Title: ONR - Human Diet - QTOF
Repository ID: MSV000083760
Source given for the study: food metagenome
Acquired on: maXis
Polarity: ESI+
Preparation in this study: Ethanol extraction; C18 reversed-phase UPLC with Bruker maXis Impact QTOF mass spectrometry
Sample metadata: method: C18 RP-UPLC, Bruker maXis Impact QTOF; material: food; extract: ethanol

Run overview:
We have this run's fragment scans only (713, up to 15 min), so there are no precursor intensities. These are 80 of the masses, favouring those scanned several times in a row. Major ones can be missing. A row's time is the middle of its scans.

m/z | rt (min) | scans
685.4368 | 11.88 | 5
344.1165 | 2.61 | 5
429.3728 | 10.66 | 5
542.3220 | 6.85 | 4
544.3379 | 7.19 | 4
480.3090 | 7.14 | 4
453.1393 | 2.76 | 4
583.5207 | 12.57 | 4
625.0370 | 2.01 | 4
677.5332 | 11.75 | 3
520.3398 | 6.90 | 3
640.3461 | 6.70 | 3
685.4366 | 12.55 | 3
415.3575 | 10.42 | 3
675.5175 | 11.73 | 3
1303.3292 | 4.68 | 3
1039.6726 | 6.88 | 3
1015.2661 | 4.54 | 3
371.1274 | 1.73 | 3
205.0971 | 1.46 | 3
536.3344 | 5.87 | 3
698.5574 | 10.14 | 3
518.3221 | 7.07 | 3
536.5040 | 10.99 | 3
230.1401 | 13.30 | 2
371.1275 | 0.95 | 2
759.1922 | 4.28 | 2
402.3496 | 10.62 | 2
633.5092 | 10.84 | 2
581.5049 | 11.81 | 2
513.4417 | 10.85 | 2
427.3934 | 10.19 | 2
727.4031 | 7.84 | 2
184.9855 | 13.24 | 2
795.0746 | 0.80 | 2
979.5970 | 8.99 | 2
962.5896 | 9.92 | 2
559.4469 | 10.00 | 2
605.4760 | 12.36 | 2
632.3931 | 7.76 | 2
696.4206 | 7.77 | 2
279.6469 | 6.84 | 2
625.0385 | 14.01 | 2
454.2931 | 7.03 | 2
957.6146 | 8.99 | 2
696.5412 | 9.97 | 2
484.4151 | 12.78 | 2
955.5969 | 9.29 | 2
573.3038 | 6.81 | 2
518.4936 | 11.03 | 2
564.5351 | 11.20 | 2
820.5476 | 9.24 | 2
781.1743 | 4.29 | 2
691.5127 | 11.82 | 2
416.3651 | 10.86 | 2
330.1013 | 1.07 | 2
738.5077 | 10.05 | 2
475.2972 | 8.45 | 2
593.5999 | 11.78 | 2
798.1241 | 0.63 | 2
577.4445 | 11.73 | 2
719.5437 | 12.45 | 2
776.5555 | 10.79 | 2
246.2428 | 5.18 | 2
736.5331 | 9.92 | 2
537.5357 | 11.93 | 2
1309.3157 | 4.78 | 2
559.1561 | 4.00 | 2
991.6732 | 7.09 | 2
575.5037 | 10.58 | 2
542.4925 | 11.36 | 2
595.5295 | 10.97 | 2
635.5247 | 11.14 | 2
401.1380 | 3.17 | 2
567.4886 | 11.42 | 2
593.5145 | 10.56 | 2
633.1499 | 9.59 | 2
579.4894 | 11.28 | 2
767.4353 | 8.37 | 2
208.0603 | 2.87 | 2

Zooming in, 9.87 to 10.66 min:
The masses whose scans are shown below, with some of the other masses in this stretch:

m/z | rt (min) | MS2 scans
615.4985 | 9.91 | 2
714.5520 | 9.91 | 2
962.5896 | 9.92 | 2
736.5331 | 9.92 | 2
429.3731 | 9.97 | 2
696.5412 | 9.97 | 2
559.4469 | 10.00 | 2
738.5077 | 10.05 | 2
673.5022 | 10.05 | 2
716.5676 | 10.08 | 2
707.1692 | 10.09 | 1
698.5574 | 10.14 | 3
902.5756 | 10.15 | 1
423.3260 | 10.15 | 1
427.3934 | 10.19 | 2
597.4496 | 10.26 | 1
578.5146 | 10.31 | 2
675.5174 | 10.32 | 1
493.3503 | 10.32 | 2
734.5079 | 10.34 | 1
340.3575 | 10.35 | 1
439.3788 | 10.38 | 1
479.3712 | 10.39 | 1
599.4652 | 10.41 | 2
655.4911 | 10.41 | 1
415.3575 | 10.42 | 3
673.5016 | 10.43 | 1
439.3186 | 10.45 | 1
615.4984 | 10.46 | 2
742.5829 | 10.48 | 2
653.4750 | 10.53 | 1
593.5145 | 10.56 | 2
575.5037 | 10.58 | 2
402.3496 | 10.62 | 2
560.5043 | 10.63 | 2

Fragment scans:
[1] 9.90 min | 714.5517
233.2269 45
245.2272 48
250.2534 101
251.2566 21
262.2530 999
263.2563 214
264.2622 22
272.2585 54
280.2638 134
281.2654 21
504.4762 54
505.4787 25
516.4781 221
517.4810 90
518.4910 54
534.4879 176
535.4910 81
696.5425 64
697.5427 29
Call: A weak lead: HexCer 34:2;O3, C40H75NO9, [M+H]+.
Annotated peaks:
- 696.5425: C40H74NO8+
- 534.4879: C34H64NO3+
- 516.4781: C34H62NO2+
- 504.4762: C33H62NO2+
- 280.2638: C18H34NO+
- 272.2585: C16H34NO2+
- 262.2530: C18H32N+
- 250.2534: C17H32N+
- 245.2272: C18H29+
- 233.2269: C17H29+

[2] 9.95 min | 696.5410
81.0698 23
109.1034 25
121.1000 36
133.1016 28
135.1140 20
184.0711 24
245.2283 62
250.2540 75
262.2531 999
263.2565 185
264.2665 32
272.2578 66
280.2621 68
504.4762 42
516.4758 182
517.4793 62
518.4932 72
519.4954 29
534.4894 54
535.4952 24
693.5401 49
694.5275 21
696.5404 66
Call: Appears at about the same time as scan 1, and the two masses fit one molecule, C40H75NO9, as [M+H]+ there and [M+H-H2O]+ here. The ion is then C40H74NO8+.
Annotated peaks:
- 696.5404: precursor
- 534.4894: C34H64NO3+
- 518.4932: C34H64NO2+
- 504.4762: C33H62NO2+
- 272.2578: C16H34NO2+
- 262.2531: C18H32N+
- 250.2540: C17H32N+

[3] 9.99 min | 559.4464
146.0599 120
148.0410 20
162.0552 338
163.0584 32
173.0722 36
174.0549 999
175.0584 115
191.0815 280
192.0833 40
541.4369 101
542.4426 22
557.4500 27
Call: Likely formula C34H58N2O4 ([M+H]+, ion C34H59N2O4+).
Possible structures for C34H58N2O4 [M+H]+ (probability):
- CCCCCCCCCCCCCCCCCCCCCCCC(=O)NCCC1(O)C(=O)Nc2ccc(O)cc21 (in silico) 17%
- other 83%
Annotated peaks:
- 541.4369: C34H57N2O3+
- 191.0815: C10H11N2O2+
- 174.0549: C10H8NO2+
- 162.0552: C9H8NO2+
- 146.0599: C9H8NO+

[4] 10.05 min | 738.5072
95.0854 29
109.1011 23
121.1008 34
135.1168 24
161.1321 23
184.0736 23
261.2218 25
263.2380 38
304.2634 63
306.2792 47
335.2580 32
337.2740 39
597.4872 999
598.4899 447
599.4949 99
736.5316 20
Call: Lipid: PE 36:5 (C41H72NO8P, [M+H]+).
Annotated peaks:
- 597.4872: C39H65O4+
- 306.2792: C20H36NO+
- 304.2634: C20H34NO+

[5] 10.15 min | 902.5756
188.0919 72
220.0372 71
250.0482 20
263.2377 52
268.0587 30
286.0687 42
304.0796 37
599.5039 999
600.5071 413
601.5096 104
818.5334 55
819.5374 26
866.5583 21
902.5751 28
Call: Composition C47H85NO13P+; not identified further. Likely class: Glycerophospholipids.
Annotated peaks:
- 902.5751: precursor
- 818.5334: C46H77NO9P+
- 599.5039: C39H67O4+
- 286.0687: C8H17NO8P+
- 263.2377: C18H31O+
- 220.0372: C7H11NO5P+
- 188.0919: C8H14NO4+

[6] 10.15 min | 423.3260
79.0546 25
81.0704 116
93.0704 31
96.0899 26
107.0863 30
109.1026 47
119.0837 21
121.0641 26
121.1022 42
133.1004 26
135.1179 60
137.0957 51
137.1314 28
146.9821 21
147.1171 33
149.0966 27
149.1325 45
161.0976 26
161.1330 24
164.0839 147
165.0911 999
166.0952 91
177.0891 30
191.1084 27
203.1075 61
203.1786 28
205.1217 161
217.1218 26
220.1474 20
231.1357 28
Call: Tentative composition C29H43O2+.
Possible structures (probability):
- Vatiquinone, CC(C)=CCCC(C)=CCCC(C)=CCCC(C)(O)CCC1=C(C)C(=O)C(C)=C(C)C1=O as [M+H-H2O]+ 7%
- CC(C=CC1C(C)CCCC1(C)C)=CC=CC1(C)CCc2c(C)c(O)c(C)c(C)c2O1 as [M+H]+ 6%
- CC(C)=CCCC(C)=CCCC(C)=CC=CC1(C)CCc2c(C)c(O)c(C)c(C)c2O1 as [M+H]+ (in silico) 4%
- other 83%
Annotated peaks:
- 205.1217: C13H17O2+
- 203.1075: C13H15O2+
- 165.0911: C10H13O2+
- 164.0839: C10H12O2+•
- 149.1325: C11H17+
- 137.0957: C9H13O+
- 121.1022: C9H13+
- 81.0704: C6H9+

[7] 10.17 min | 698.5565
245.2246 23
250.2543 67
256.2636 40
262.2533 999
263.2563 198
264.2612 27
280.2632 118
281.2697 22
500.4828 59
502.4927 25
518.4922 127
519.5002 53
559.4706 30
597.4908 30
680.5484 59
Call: Likely formula C40H75NO8 ([M+H]+, ion C40H76NO8+).
Annotated peaks:
- 680.5484: C40H74NO7+
- 518.4922: C34H64NO2+
- 500.4828: C34H62NO+
- 280.2632: C18H34NO+
- 262.2533: C18H32N+

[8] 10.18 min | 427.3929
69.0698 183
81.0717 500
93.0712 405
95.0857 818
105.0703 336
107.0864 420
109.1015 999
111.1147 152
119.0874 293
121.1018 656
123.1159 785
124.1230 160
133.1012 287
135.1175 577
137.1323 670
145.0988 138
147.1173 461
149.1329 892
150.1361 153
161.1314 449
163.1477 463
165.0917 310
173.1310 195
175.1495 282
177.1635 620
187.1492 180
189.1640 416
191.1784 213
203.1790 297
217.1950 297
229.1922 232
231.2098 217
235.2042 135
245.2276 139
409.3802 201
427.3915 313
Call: Composition C30H51O+; not identified further. This scan alone may not settle the call.
Annotated peaks:
- 427.3915: precursor
- 217.1950: C16H25+
- 203.1790: C15H23+
- 189.1640: C14H21+
- 187.1492: C14H19+
- 177.1635: C13H21+
- 163.1477: C12H19+
- 149.1329: C11H17+
- 147.1173: C11H15+
- 137.1323: C10H17+
- 135.1175: C10H15+
- 133.1012: C10H13+
- 123.1159: C9H15+
- 121.1018: C9H13+
- 109.1015: C8H13+
- 107.0864: C8H11+
- 105.0703: C8H9+
- 95.0857: C7H11+
- 69.0698: C5H9+

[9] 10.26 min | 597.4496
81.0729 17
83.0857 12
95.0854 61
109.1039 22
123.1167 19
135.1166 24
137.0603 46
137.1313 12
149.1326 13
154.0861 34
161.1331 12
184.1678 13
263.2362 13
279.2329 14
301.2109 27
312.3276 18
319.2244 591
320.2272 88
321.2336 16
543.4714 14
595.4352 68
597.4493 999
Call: Tentative composition C36H62NaO5+.
Possible structures for C36H62O5 [M+Na]+ (probability):
- CCC=CCC=CCC(O)CCCCCCCCC(=O)OC(CC=CCC=CCC)CCCCCCCCC(=O)O 10%
- CCC=CCCC(O)CC=CCCCCCCCC(=O)OC(CC=CCCCCCCCC(=O)O)CCC=CCC 5%
- other 85%
Annotated peaks:
- 597.4493: precursor
- 319.2244: C18H32NaO3+
- 137.0603: C8H9O2+
- 135.1166: C10H15+
- 95.0854: C7H11+

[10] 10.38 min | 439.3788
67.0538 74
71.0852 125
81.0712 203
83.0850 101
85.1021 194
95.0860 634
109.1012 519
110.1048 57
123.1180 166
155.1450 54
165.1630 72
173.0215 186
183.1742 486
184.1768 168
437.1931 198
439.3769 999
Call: Ranked ion formulas (unconfirmed): C27H51O4+ 0.74. The first would be C27H50O4 as [M+H]+. Under C27H51O4+: peaks explained: 183.1742 C12H23O+, 165.1630 C12H21+, 109.1012 C8H13+, 95.0860 C7H11+, 85.1021 C6H13+, 83.0850 C6H11+, 71.0852 C5H11+, 67.0538 C5H7+.

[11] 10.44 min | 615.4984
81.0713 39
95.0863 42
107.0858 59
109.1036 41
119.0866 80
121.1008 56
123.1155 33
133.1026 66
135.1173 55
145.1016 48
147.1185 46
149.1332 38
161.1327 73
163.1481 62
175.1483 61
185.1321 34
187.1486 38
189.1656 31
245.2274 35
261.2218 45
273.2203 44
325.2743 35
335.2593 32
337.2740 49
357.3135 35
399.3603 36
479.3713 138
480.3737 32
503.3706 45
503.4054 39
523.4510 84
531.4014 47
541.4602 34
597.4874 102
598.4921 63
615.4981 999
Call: Tentative composition C39H67O5+.
Annotated peaks:
- 615.4981: precursor
- 597.4874: C39H65O4+
- 541.4602: C36H61O3+
- 523.4510: C36H59O2+
- 337.2740: C21H37O3+
- 335.2593: C21H35O3+
- 325.2743: C20H37O3+
- 273.2203: C19H29O+
- 261.2218: C18H29O+
- 245.2274: C18H29+
- 187.1486: C14H19+
- 185.1321: C14H17+
- 175.1483: C13H19+
- 163.1481: C12H19+
- 161.1327: C12H17+
- 149.1332: C11H17+
- 145.1016: C11H13+
- 135.1173: C10H15+
- 121.1008: C9H13+
- 107.0858: C8H11+
- 95.0863: C7H11+

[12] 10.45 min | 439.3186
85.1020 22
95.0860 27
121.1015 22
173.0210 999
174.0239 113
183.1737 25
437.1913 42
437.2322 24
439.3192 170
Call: Tentative composition C27H44NaO3+.
Annotated peaks:
- 439.3192: precursor
- 173.0210: C8H6NaO3+

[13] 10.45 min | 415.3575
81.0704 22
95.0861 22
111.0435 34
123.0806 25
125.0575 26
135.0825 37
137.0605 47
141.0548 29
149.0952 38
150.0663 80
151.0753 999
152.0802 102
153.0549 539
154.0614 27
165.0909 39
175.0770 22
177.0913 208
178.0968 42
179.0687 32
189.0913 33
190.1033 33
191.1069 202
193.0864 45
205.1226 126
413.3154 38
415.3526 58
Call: Tentative composition C28H47O2+.
Possible structures for C28H46O2 [M+H]+ (probability):
- CC(C)=CCCC(C)CCCC(C)CCCC1(C)CCc2c(C)c(O)cc(C)c2O1 19%
- CC(C)=CCCC(C)CCCC(C)CCCC1(C)CCc2cc(O)c(C)c(C)c2O1 18%
- other 63%
Annotated peaks:
- 415.3526: precursor
- 205.1226: C13H17O2+
- 191.1069: C12H15O2+
- 177.0913: C11H13O2+
- 151.0753: C9H11O2+
- 137.0605: C8H9O2+

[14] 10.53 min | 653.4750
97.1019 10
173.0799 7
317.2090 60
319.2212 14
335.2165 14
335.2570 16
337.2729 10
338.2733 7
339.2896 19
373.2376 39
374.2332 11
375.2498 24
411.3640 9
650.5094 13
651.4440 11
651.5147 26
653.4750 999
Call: Tentative composition C39H66NaO6+.
Annotated peaks:
- 653.4750: precursor
- 411.3640: C29H47O+
- 375.2498: C21H36NaO4+
- 373.2376: C23H33O4+
- 339.2896: C21H39O3+
- 317.2090: C18H30NaO3+
- 97.1019: C7H13+

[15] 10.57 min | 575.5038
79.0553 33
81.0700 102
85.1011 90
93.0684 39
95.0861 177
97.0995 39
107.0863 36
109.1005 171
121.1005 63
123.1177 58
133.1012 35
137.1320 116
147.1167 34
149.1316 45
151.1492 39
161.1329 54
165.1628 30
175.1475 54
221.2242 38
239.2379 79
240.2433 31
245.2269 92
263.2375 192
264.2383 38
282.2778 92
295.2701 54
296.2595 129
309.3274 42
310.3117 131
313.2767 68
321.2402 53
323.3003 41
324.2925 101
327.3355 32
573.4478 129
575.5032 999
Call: Likely formula C37H68O5 ([M+H-H2O]+, ion C37H67O4+).
Annotated peaks:
- 575.5032: precursor
- 263.2375: C18H31O+
- 245.2269: C18H29+
- 239.2379: C16H31O+
- 175.1475: C13H19+
- 161.1329: C12H17+
- 151.1492: C11H19+
- 149.1316: C11H17+
- 147.1167: C11H15+
- 137.1320: C10H17+
- 133.1012: C10H13+
- 123.1177: C9H15+
- 121.1005: C9H13+
- 109.1005: C8H13+
- 107.0863: C8H11+
- 95.0861: C7H11+
- 85.1011: C6H13+
- 81.0700: C6H9+
- 79.0553: C6H7+

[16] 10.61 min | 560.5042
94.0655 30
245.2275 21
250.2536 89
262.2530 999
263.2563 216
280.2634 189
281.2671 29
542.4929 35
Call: A weak lead: Cer 36:4;O2, C36H65NO3, [M+H]+.
Annotated peaks:
- 280.2634: C18H34NO+
- 262.2530: C18H32N+
- 250.2536: C17H32N+

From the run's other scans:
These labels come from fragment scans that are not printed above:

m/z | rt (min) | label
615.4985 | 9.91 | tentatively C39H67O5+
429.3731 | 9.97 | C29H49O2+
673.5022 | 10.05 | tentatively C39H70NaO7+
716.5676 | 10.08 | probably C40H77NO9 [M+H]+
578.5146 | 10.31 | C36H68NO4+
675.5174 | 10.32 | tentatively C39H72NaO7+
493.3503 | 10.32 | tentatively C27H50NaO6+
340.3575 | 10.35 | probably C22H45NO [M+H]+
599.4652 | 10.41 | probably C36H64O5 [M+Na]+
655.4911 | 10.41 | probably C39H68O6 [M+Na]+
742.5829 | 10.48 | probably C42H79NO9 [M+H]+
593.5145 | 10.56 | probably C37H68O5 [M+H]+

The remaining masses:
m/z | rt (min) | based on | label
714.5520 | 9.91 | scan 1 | tentatively HexCer 34:2;O3, C40H75NO9 [M+H]+
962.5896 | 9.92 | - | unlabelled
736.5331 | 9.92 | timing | probably [M+Na]+ of the molecule that gives 714.5520 (tentatively HexCer 34:2;O3)
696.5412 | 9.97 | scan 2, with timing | probably [M+H-H2O]+ of the molecule that gives 714.5520 (tentatively HexCer 34:2;O3)
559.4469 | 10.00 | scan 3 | probably C34H58N2O4 [M+H]+
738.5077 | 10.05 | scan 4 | PE 36:5, C41H72NO8P [M+H]+
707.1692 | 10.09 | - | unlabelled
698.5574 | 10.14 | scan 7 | probably C40H75NO8 [M+H]+
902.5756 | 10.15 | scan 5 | C47H85NO13P+
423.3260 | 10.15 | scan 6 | tentatively C29H43O2+
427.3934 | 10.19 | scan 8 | probably C30H51O+
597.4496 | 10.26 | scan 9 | tentatively C36H62NaO5+
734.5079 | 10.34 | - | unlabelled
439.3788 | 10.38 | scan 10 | unlabelled
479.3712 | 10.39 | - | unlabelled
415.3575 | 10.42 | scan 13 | tentatively C28H47O2+
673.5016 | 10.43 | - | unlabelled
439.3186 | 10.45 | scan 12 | tentatively C27H44NaO3+
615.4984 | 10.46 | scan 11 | tentatively C39H67O5+
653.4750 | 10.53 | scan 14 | tentatively C39H66NaO6+
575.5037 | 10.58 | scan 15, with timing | probably [M+H-H2O]+ of the molecule that gives 593.5145 (C37H68O5)
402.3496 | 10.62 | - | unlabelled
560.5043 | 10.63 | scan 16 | tentatively Cer 36:4;O2, C36H65NO3 [M+H]+

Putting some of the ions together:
- At 9.91 min, 3 masses probably come from one molecule, tentatively HexCer 34:2;O3 (C40H75NO9): 714.5520 [M+H]+, 736.5331 [M+Na]+ and 696.5412 [M+H-H2O]+.
- At 10.56 min, 2 masses probably come from one molecule, C37H68O5: 593.5145 [M+H]+ and 575.5037 [M+H-H2O]+.